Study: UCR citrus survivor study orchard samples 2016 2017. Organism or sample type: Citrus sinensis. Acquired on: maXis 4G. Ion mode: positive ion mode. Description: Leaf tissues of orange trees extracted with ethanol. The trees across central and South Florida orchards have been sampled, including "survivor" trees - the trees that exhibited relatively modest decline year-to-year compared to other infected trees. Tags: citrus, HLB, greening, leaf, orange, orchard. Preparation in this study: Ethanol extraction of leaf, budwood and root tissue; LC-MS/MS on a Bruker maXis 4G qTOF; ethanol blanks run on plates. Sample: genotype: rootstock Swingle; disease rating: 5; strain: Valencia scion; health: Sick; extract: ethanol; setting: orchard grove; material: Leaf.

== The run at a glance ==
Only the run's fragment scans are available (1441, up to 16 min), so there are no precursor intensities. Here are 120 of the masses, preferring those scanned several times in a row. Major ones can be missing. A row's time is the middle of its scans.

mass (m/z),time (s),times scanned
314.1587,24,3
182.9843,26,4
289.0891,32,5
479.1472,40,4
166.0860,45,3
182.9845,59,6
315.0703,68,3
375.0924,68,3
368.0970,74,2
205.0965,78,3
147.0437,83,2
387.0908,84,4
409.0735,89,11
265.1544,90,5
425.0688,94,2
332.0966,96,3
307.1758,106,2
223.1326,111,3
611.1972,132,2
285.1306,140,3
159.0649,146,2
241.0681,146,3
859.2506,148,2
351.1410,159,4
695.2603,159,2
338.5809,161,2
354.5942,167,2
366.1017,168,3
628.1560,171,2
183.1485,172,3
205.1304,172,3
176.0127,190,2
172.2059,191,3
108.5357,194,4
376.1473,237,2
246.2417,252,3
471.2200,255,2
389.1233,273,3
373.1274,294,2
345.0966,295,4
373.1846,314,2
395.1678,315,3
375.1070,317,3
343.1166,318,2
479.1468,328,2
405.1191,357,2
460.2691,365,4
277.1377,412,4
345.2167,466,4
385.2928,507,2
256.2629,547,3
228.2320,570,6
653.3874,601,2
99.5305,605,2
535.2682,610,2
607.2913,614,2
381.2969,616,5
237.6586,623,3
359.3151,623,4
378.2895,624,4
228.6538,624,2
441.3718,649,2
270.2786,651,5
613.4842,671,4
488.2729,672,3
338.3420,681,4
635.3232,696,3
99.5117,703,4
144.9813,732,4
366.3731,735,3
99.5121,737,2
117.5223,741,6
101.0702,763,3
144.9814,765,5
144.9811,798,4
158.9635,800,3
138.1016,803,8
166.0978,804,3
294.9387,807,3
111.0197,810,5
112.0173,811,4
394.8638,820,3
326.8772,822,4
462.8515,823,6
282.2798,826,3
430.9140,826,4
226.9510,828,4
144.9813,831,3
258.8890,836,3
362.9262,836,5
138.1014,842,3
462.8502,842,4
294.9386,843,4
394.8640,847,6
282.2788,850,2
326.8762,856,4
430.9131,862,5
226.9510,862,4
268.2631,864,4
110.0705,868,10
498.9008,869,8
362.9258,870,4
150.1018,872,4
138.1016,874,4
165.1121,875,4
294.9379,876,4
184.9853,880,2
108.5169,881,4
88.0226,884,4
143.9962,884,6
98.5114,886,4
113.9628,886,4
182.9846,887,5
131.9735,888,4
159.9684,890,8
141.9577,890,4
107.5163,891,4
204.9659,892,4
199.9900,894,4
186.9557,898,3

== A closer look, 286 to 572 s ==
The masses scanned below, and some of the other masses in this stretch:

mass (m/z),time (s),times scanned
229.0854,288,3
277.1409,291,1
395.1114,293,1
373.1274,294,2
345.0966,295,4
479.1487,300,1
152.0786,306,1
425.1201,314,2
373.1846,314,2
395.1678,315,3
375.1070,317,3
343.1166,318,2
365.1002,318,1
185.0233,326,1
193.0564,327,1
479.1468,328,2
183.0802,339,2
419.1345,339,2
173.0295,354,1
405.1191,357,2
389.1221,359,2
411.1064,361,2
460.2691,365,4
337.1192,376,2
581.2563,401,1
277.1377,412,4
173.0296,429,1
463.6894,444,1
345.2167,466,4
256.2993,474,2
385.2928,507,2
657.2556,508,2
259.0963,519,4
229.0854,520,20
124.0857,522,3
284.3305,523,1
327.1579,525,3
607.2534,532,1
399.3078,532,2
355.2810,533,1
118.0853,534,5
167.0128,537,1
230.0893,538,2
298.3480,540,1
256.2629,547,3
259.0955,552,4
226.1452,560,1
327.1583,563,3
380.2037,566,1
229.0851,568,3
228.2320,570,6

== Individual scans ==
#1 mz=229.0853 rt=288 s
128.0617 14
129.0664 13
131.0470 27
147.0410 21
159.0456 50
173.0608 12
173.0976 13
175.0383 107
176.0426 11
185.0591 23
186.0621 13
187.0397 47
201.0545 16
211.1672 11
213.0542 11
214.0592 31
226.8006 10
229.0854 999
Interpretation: C14H13O3+; most likely C14H12O3 as [M+H]+. No structure assigned. Estimated probability 0.80. Class: Coumarins and derivatives. A better scan would help confirm this.
Assigned peaks: m/z 173.0608 C11H9O2+ (C3H4O lost); m/z 175.0383 C10H7O3+ (C4H6 lost); m/z 185.0591 C12H9O2+ (C2H4O lost); m/z 187.0397 C11H7O3+ (C3H6 lost); m/z 201.0545 C12H9O3+ (C2H4 lost); m/z 213.0542 C13H9O3+ (CH4 lost); m/z 229.0854 C14H13O3+ precursor
Structure candidates for C14H12O3 [M+H]+, most likely first: Seselin, CC1(C)C=Cc2c(ccc3ccc(=O)oc23)O1 (8%); angenomalin, C=C(C)C1Cc2c(ccc3ccc(=O)oc23)O1 (7%); not listed (85%)

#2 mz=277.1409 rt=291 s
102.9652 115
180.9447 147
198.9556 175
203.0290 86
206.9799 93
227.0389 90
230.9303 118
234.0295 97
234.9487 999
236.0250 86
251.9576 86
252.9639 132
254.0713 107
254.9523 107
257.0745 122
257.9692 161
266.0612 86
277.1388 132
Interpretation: Ion formula probably C14H22NaO4+. This ion alone may not settle the call. Some main peaks are unassigned, so the spectrum may be mixed.

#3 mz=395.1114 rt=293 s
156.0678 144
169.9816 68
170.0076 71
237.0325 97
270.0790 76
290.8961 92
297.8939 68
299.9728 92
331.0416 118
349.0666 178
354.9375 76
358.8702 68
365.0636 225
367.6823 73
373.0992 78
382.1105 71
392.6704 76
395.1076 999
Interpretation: Ion formula probably C20H20NaO7+.

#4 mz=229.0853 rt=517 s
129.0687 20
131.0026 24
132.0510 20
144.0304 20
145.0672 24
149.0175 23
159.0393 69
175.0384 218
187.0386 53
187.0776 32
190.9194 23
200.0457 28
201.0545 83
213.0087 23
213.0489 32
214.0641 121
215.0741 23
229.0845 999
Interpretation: C14H13O3+; most likely C14H12O3 as [M+H]+. No structure assigned.

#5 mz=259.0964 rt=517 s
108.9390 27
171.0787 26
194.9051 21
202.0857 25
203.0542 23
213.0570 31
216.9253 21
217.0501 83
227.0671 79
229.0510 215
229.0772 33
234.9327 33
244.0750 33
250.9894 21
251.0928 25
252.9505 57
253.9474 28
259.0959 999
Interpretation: Composition C15H15O4+; not identified further.

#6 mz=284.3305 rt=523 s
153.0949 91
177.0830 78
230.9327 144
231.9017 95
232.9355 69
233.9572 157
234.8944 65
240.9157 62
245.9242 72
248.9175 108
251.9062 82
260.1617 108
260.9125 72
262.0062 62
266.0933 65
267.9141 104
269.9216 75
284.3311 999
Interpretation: Ion formula probably C19H42N+. A better scan would help confirm this.

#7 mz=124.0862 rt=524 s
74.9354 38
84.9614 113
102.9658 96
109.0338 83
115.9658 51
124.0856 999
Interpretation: Ion formula probably C6H10N3+. A better scan would help confirm this.

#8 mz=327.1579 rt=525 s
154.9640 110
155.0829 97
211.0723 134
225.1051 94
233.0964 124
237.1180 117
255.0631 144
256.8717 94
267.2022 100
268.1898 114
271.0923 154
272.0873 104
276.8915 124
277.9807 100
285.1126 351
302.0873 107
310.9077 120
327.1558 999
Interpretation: Composition C20H23O4+; not identified further. A better scan would help confirm this.

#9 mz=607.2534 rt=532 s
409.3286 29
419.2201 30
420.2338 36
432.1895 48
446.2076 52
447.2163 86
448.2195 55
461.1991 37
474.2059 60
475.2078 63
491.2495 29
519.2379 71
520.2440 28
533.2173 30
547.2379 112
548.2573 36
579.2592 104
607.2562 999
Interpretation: Ion formula probably C35H35N4O6+. Estimated probability 0.66.
Assigned peaks: m/z 420.2338 C30H30NO+ (C5H5N3O5 lost); m/z 432.1895 C25H26N3O4+ (C10H9NO2 lost); m/z 448.2195 C26H30N3O4+ (C9H5NO2 lost); m/z 475.2078 C29H31O6+ (C6H4N4 lost); m/z 519.2379 C32H31N4O3+ (C3H4O3 lost); m/z 533.2173 C32H29N4O4+ (C3H6O2 lost); m/z 547.2379 C33H31N4O4+ (C2H4O2 lost); m/z 548.2573 C34H34N3O4+ (CHNO2 lost); m/z 579.2592 C34H35N4O5+ (CO lost); m/z 607.2562 C35H35N4O6+ precursor

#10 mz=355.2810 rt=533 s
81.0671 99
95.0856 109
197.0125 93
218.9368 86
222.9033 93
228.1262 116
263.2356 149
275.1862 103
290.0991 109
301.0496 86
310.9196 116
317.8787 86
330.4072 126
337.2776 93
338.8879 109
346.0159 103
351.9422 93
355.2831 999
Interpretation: Composition C21H39O4+; not identified further. A better scan would help confirm this.

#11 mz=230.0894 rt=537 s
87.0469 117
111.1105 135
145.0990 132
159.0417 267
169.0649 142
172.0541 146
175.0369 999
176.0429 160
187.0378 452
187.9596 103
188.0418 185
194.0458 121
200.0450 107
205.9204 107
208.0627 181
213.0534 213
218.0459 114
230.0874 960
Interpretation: Composition C14H13O3+; not identified further. What was isolated is the M+1 isotope of that ion.

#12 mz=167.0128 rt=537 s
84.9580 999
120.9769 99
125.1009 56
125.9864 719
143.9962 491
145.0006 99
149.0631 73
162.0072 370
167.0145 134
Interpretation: Reads as inorganic or metal-containing ion. Estimated probability 0.80.

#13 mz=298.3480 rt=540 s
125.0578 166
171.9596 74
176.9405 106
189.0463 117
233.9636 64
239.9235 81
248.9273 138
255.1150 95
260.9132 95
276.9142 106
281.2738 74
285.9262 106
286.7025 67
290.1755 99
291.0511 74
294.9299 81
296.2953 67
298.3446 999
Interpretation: Ion formula probably C20H44N+. A better scan would help confirm this.

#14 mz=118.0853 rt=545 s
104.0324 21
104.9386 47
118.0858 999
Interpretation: Ion formula probably C5H12NO2+. A better scan would help confirm this.

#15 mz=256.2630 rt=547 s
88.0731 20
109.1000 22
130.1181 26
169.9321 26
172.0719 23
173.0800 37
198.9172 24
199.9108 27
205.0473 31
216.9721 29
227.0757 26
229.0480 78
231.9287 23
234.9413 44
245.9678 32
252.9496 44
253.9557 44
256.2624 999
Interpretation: Ion formula probably C16H34NO+. A better scan would help confirm this.

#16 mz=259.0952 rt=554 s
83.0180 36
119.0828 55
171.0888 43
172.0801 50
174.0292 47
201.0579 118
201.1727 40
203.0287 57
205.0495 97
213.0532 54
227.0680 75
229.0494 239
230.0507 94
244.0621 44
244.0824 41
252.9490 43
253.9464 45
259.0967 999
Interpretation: Ion formula probably C15H15O4+.

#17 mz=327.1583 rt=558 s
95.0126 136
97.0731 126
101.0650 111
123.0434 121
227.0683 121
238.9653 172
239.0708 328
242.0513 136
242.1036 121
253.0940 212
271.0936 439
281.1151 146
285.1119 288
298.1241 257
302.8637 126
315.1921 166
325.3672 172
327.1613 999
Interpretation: C20H23O4+; most likely C20H22O4 as [M+H]+. No structure assigned.

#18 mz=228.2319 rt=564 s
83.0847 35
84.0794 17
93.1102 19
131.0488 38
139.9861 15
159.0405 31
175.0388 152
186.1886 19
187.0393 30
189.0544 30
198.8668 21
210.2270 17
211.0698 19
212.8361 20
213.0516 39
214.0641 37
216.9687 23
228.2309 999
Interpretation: Ion formula probably C14H30NO+. A better scan would help confirm this.

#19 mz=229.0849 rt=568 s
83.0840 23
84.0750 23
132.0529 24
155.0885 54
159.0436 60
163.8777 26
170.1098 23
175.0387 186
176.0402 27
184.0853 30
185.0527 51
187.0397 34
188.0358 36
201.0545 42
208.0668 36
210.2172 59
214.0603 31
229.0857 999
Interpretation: Ion formula probably C14H13O3+.

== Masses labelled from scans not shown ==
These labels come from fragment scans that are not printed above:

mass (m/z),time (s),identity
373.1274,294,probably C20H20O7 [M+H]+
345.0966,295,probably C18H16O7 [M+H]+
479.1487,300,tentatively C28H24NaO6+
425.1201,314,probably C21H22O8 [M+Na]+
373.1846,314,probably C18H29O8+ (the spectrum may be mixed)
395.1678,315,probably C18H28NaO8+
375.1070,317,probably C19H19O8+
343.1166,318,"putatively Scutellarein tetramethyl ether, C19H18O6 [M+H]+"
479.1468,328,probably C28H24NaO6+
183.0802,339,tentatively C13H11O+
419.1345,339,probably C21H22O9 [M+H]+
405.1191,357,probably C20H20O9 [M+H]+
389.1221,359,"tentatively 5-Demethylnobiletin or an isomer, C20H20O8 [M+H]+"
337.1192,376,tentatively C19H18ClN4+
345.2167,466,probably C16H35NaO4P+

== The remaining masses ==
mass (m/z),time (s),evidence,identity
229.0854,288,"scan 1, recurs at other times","probably C14H12O3 [M+H]+ (perhaps background, or a peak's tail)"
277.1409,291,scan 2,tentatively C14H22NaO4+ (the spectrum may be mixed)
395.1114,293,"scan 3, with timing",probably [M+Na]+ of the molecule that gives 373.1274 (C20H20O7)
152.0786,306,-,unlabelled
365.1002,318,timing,probably [M+Na]+ of the molecule that gives 343.1166 (putatively Scutellarein tetramethyl ether)
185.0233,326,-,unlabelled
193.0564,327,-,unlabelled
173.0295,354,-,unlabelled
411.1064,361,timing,probably [M+Na]+ of the molecule that gives 389.1221 (tentatively 5-Demethylnobiletin or an isomer)
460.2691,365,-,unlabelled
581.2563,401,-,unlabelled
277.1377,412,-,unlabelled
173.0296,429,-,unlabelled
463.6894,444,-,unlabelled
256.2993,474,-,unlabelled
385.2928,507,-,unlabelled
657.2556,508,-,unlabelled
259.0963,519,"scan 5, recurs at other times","probably C15H15O4+ (perhaps background, or a peak's tail)"
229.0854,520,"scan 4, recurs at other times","probably C14H12O3 [M+H]+ (perhaps background, or a peak's tail)"
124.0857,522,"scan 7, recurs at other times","tentatively C6H10N3+ (perhaps background, or a peak's tail)"
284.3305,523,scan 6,tentatively C19H42N+
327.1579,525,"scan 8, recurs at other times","probably C20H23O4+ (perhaps background, or a peak's tail)"
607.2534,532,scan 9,tentatively C35H35N4O6+
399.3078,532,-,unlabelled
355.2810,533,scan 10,probably C21H39O4+
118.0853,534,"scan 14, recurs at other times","tentatively C5H12NO2+ (perhaps background, or a peak's tail)"
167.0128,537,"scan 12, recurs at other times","probably an inorganic or metal-containing ion (perhaps background, or a peak's tail)"
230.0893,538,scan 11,perhaps an isotope peak of C14H13O3+
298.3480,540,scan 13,tentatively C20H44N+
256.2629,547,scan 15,tentatively C16H34NO+
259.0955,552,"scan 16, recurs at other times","tentatively C15H15O4+ (perhaps background, or a peak's tail)"
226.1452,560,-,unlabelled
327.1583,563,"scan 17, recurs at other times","probably C20H22O4 [M+H]+ (perhaps background, or a peak's tail)"
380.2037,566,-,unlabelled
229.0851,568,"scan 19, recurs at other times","tentatively C14H13O3+ (perhaps background, or a peak's tail)"
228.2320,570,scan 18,tentatively C14H30NO+

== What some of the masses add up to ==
- At 294 s, 2 masses probably come from one molecule, C20H20O7: 373.1274 [M+H]+ and 395.1114 [M+Na]+.
- At 318 s, 2 masses probably come from one molecule, putatively Scutellarein tetramethyl ether (C19H18O6): 343.1166 [M+H]+ and 365.1002 [M+Na]+.
- At 359 s, 2 masses probably come from one molecule, tentatively 5-Demethylnobiletin or an isomer (C20H20O8): 389.1221 [M+H]+ and 411.1064 [M+Na]+.